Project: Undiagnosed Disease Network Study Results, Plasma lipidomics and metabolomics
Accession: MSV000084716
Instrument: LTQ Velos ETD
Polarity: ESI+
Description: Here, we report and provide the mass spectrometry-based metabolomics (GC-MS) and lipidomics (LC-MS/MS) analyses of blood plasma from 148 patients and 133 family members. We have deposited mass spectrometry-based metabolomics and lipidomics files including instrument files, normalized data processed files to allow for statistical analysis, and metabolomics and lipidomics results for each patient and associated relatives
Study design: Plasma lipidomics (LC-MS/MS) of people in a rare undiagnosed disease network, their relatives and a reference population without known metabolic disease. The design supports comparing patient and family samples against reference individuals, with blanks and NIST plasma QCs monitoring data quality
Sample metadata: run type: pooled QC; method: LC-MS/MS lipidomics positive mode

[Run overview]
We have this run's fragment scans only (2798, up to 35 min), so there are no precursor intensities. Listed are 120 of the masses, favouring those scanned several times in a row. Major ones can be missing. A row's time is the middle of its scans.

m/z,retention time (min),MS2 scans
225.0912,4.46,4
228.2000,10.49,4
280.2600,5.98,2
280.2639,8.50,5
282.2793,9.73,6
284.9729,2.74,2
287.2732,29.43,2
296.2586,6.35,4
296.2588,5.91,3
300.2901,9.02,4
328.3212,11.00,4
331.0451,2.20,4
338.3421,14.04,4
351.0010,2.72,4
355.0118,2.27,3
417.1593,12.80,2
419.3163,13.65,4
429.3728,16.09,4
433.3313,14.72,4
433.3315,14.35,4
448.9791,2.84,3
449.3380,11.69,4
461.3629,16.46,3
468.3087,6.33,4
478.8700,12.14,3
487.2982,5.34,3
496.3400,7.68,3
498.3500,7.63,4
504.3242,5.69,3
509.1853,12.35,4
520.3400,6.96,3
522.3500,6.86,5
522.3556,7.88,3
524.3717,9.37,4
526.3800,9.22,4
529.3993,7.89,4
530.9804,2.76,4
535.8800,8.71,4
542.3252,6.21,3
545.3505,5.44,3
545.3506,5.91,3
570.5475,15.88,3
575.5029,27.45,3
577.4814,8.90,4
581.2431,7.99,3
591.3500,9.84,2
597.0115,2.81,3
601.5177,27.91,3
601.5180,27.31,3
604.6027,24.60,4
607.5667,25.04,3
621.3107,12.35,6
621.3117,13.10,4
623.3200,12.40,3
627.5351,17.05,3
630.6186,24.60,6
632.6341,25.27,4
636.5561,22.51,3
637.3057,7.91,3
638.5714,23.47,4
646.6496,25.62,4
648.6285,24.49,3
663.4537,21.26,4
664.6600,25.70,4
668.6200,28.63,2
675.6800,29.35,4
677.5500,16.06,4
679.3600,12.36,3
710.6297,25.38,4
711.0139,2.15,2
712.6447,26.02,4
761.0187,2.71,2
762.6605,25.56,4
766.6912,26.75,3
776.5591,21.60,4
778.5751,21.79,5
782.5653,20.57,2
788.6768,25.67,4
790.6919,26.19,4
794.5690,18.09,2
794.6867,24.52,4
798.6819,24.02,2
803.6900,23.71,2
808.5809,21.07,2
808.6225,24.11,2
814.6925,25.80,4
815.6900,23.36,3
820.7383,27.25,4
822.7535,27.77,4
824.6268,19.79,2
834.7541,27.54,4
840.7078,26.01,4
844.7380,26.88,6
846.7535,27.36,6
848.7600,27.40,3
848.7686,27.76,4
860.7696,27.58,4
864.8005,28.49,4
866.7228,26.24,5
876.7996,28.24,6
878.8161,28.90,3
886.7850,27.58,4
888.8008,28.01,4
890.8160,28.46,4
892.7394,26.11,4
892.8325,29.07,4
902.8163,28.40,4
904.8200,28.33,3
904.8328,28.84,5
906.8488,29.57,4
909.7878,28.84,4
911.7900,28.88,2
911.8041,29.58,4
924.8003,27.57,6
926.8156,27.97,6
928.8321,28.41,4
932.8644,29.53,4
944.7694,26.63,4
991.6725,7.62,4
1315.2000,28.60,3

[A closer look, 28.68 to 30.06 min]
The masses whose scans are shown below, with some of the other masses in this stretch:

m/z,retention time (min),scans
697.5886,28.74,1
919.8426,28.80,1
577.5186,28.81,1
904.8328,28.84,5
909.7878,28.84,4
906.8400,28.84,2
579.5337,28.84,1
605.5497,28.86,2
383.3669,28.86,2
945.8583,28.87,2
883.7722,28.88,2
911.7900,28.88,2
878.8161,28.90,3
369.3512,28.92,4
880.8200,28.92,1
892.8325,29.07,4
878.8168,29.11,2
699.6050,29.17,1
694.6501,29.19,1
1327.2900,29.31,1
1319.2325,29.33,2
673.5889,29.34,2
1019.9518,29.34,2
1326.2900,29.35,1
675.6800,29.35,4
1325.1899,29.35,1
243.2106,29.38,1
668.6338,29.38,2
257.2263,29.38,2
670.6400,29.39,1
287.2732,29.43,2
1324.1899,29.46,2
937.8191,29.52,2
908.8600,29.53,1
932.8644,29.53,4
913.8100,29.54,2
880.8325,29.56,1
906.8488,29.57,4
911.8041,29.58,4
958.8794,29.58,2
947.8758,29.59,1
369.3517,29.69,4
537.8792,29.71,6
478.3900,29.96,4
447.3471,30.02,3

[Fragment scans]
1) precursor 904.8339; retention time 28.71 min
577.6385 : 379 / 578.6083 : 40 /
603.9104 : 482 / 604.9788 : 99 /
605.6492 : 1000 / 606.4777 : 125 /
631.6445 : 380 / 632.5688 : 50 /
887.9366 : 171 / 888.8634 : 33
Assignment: Tentative composition C57H110NO6+. A better scan would help confirm this.

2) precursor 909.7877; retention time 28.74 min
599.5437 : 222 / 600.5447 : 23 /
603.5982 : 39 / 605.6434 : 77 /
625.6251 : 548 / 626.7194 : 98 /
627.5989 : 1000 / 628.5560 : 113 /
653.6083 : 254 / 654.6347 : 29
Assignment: Ion formula C57H106NaO6+; adduct and structure open. This ion alone may not settle the call.

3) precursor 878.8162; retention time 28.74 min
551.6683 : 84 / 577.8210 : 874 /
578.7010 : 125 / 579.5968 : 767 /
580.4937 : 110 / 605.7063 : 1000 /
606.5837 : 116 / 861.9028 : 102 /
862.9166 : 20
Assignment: Tentative composition C55H108NO6+. A better scan would help confirm this.

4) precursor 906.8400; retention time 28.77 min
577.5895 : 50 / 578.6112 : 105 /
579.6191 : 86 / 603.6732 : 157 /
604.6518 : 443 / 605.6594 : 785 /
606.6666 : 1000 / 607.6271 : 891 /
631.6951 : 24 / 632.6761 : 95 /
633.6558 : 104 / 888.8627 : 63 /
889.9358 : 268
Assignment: Tentative composition C57H110NO6+. The selected precursor is its M+2 isotope peak. (p = 0.63)

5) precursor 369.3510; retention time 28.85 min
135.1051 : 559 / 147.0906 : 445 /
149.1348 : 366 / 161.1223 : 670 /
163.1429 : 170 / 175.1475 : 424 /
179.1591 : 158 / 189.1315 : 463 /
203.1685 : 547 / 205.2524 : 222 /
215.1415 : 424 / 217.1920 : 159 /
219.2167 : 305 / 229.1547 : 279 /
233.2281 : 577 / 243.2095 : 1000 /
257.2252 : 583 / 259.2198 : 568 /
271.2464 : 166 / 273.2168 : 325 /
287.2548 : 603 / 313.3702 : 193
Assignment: Tentative composition C27H45+. A better scan would help confirm this. Much of the strong signal is not assigned to this ion.

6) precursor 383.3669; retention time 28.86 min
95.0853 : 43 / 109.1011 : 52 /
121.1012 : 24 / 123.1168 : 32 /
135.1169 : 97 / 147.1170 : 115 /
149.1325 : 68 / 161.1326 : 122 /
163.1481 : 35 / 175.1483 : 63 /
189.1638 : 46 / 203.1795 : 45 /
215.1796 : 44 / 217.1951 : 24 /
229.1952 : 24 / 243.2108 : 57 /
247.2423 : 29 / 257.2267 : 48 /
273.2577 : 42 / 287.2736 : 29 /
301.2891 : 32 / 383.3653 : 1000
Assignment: Ion formula C28H47+; adduct and structure open. (p = 1.00). Likely class: Steroids and steroid derivatives.
Peak formulas, by exact mass:
383.3653 = C28H47+ precursor
301.2891 = C22H37+
287.2736 = C21H35+
273.2577 = C20H33+
257.2267 = C19H29+
247.2423 = C18H31+
243.2108 = C18H27+
229.1952 = C17H25+
217.1951 = C16H25+
215.1796 = C16H23+
203.1795 = C15H23+
189.1638 = C14H21+
175.1483 = C13H19+
163.1481 = C12H19+
161.1326 = C12H17+
149.1325 = C11H17+
147.1170 = C11H15+
135.1169 = C10H15+
123.1168 = C9H15+
121.1012 = C9H13+
109.1011 = C8H13+
95.0853 = C7H11+

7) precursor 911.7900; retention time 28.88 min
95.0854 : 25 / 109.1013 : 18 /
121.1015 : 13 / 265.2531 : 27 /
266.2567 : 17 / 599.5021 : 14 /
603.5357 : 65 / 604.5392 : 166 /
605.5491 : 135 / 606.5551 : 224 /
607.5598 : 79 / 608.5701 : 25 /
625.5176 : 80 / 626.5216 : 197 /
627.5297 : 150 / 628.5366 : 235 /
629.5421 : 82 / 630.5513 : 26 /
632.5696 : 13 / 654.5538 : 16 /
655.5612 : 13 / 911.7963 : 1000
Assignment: Tentative composition C57H106NaO6+. The selected precursor is its M+2 isotope peak. (p = 0.78)

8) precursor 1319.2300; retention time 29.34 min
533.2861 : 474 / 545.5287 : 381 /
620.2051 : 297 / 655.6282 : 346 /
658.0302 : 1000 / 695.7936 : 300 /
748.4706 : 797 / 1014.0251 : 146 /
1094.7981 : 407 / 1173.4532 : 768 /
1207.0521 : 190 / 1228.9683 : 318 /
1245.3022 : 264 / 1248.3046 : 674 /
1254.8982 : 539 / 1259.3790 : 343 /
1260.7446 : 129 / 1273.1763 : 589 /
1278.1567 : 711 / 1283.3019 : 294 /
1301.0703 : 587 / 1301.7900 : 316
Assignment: Ion formula C90H160NO4+; adduct and structure open. This ion alone may not settle the call. Much of the strong signal is not assigned to this ion.

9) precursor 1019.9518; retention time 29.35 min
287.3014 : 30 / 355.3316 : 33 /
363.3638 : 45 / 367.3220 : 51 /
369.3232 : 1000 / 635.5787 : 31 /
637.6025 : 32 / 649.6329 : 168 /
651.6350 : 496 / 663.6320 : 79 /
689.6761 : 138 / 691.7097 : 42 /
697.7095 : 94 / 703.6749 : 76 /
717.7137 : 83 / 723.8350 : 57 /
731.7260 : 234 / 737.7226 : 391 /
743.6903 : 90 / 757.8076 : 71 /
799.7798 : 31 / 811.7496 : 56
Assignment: Tentative composition C72H123O2+. A better scan would help confirm this. Much of the strong signal is not assigned to this ion.

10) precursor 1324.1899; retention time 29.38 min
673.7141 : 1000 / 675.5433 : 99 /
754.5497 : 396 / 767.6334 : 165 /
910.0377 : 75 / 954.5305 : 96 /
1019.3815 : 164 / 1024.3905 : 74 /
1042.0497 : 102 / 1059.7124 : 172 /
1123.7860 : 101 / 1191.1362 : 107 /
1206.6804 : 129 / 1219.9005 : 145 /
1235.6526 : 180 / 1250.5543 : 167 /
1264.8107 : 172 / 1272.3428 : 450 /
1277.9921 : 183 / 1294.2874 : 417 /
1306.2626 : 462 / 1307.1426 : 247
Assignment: Ion formula C90H156NaO4+; adduct and structure open. This ion alone may not settle the call. Much of the strong signal is not assigned to this ion.

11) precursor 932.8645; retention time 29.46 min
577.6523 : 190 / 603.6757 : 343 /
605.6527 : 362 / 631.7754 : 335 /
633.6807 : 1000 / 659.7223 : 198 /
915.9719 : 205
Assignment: Tentative composition C59H114NO6+.

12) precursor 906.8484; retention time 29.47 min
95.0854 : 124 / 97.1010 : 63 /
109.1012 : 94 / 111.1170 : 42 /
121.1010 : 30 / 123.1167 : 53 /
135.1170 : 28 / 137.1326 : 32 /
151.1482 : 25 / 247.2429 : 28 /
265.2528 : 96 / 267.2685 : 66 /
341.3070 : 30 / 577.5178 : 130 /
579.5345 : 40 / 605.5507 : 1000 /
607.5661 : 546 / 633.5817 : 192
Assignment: Level 3: TG 54:1 | C57H108O6 | [M+NH4]+.
Peak formulas, by exact mass:
633.5817 = C41H77O4+
607.5661 = C39H75O4+
605.5507 = C39H73O4+
577.5178 = C37H69O4+
267.2685 = C18H35O+
265.2528 = C18H33O+
123.1167 = C9H15+
111.1170 = C8H15+
109.1012 = C8H13+
97.1010 = C7H13+
95.0854 = C7H11+

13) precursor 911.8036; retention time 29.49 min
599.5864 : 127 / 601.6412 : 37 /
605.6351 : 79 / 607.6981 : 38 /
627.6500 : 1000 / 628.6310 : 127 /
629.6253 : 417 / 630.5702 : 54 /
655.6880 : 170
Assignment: Elutes with scan 12, and together they fit one molecule, C57H108O6, as [M+NH4]+ there and [M+Na]+ here. Going by this scan only: Tentative composition C59H107O6+. A better scan would help confirm this.

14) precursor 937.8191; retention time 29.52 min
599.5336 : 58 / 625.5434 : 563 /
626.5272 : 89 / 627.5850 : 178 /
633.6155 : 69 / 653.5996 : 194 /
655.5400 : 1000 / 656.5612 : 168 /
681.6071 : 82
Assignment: Ion formula C59H110NaO6+; adduct and structure open. A better scan would help confirm this.

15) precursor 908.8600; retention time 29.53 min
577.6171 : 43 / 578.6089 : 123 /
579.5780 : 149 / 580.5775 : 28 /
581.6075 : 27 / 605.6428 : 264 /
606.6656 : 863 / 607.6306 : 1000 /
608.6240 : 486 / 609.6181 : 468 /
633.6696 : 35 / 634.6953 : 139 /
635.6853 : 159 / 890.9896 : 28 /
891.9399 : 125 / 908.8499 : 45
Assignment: Tentative composition C57H112NO6+. The selected precursor is its M+2 isotope peak.

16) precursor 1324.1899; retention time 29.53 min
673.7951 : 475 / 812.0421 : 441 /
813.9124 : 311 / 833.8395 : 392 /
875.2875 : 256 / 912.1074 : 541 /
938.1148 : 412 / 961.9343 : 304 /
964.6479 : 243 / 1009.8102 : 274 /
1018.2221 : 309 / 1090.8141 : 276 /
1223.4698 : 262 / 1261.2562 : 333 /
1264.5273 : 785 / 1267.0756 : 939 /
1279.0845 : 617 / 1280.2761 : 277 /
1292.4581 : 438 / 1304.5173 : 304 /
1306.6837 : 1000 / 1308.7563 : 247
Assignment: Tentative composition C90H156NaO4+. This ion alone may not settle the call.

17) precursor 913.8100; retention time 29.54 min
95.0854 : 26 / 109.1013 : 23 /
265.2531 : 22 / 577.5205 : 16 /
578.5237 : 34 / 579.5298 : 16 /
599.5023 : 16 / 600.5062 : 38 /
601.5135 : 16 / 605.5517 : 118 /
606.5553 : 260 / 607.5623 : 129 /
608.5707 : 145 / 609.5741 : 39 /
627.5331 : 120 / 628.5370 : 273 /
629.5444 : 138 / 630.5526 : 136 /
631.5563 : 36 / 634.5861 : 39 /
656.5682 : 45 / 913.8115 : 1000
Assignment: Tentative composition C57H108NaO6+. The selected precursor is its M+2 isotope peak.

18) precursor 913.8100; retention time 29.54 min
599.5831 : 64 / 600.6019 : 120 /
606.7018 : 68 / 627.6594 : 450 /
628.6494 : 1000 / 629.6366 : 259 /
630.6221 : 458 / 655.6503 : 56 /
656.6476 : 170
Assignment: Tentative composition C57H108NaO6+. The selected precursor is its M+2 isotope peak.

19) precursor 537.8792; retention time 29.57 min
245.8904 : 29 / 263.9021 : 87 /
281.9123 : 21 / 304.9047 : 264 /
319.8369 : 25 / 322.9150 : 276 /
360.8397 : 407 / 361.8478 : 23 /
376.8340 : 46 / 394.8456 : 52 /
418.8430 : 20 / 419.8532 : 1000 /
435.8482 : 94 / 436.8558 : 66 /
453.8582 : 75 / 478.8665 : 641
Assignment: Reads as inorganic or metal-containing ion. (p = 0.80)

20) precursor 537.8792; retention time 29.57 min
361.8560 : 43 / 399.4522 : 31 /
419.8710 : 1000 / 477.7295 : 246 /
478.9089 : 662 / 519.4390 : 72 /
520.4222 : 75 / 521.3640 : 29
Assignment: Reads as inorganic or metal-containing ion. (p = 0.80)

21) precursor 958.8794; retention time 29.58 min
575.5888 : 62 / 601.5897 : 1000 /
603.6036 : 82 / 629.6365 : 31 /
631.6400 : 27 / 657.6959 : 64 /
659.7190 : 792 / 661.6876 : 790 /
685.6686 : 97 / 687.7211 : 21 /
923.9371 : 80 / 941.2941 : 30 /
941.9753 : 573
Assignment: Tentative composition C61H116NO6+.
Peak formulas, by exact mass:
685.6686 = C43H89O5+
661.6876 = C45H89O2+
601.5897 = C41H77O2+

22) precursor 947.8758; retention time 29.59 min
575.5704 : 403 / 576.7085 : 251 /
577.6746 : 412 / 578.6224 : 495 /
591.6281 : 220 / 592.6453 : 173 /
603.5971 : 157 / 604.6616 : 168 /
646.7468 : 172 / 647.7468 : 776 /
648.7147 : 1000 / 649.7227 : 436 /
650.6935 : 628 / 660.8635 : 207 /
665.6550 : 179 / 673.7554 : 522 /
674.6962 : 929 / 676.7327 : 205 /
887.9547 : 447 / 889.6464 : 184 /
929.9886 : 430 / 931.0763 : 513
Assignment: Tentative composition C59H115N2O6+. This ion alone may not settle the call. (p = 0.53).
Peak formulas, by exact mass:
676.7327 = C46H94NO+
673.7554 = C48H97+
665.6550 = C42H85N2O3+
649.7227 = C45H93O+
578.6224 = C39H80NO+

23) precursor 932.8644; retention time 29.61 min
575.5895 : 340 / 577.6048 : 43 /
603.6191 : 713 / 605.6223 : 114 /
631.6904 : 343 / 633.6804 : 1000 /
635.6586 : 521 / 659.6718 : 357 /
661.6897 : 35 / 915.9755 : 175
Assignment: Tentative composition C59H114NO6+. (p = 0.77).
Peak formulas, by exact mass:
659.6718 = C45H87O2+

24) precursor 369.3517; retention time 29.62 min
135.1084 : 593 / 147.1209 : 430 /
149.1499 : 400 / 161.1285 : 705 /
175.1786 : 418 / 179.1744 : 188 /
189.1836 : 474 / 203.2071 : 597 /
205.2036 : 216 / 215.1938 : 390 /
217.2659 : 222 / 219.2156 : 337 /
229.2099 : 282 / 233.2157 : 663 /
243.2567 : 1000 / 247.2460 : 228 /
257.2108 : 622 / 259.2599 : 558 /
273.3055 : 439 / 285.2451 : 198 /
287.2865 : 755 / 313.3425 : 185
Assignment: Ion formula C27H45+; adduct and structure open. A better scan would help confirm this. Much of the strong signal is not assigned to this ion.

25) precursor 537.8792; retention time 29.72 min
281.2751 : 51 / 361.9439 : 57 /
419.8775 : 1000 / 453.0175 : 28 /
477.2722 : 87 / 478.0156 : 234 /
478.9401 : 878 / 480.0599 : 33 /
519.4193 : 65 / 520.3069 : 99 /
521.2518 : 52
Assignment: Reads as inorganic or metal-containing ion. A better scan would help confirm this. (p = 0.78)

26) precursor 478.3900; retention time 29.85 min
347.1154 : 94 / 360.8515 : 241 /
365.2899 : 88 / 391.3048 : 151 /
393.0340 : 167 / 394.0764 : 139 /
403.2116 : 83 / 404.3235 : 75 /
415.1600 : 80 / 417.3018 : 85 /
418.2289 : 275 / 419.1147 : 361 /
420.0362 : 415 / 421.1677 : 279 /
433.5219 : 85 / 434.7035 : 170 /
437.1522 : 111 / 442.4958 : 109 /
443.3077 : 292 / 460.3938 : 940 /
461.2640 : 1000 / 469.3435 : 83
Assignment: Tentative composition C29H52NO4+. A better scan would help confirm this.

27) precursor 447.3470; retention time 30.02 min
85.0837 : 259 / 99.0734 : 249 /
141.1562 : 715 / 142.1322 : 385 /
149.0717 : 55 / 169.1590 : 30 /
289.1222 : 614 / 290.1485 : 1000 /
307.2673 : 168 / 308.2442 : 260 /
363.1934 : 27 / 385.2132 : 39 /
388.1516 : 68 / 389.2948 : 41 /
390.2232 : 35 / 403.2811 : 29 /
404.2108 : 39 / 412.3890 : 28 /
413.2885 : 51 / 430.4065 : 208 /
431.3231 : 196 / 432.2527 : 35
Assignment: Tentative composition C28H47O4+. A better scan would help confirm this. Much of the strong signal is not assigned to this ion.

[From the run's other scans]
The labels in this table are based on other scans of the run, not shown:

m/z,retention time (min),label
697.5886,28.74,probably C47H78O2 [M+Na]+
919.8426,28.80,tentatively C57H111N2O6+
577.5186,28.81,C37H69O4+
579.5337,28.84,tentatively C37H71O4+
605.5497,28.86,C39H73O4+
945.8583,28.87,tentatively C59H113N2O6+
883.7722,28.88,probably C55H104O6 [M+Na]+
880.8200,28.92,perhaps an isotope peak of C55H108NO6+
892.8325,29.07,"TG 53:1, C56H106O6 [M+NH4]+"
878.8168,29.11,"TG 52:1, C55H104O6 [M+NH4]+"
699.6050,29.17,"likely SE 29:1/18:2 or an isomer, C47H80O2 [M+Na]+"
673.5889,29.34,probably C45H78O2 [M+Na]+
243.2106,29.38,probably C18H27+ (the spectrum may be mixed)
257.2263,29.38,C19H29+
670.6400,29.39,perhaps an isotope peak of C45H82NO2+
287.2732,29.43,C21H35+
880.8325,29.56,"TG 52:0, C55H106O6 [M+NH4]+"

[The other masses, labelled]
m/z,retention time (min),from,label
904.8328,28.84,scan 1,tentatively C57H110NO6+
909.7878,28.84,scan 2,probably C57H106NaO6+
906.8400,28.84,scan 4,perhaps an isotope peak of C57H110NO6+
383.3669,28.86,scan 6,C28H47+
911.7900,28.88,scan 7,perhaps an isotope peak of C57H106NaO6+
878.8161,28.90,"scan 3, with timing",probably [M+NH4]+ of the molecule that gives 883.7722 (C55H104O6)
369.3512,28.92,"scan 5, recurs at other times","tentatively C27H45+ (the spectrum may be mixed) (perhaps background, or a peak's tail)"
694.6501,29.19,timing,probably [M+NH4]+ of the molecule that gives 699.6050 (likely SE 29:1/18:2 or an isomer)
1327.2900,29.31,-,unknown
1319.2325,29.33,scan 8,probably C90H160NO4+ (the spectrum may be mixed)
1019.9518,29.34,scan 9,tentatively C72H123O2+ (the spectrum may be mixed)
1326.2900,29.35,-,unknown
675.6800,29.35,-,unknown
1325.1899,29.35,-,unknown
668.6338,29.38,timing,probably [M+NH4]+ of the molecule that gives 673.5889 (C45H78O2)
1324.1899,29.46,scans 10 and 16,probably C90H156NaO4+ (the spectrum may be mixed)
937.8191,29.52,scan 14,probably C59H110NaO6+
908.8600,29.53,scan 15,perhaps an isotope peak of C57H112NO6+
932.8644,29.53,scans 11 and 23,tentatively C59H114NO6+
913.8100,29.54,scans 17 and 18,perhaps an isotope peak of C57H108NaO6+
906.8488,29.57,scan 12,"TG 54:1, C57H108O6 [M+NH4]+"
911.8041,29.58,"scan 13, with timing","tentatively C59H107O6+, though it may just be [M+Na]+ of the molecule that gives 906.8488 (TG 54:1)"
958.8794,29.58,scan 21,tentatively C61H116NO6+
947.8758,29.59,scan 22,tentatively C59H115N2O6+
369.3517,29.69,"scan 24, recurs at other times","probably C27H45+ (the spectrum may be mixed) (perhaps background, or a peak's tail)"
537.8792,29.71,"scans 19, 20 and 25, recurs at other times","probably an inorganic or metal-containing ion (perhaps background, or a peak's tail)"
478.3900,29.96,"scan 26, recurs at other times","tentatively C29H52NO4+ (perhaps background, or a peak's tail)"
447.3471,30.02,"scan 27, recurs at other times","tentatively C28H47O4+ (the spectrum may be mixed) (perhaps background, or a peak's tail)"

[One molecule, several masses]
- At 28.88 min, 2 masses probably come from one molecule, C55H104O6: 883.7722 [M+Na]+ and 878.8161 [M+NH4]+.
- At 29.17 min, 2 masses probably come from one molecule, likely SE 29:1/18:2 or an isomer (C47H80O2): 699.6050 [M+Na]+ and 694.6501 [M+NH4]+.
- At 29.34 min, 2 masses probably come from one molecule, C45H78O2: 673.5889 [M+Na]+ and 668.6338 [M+NH4]+.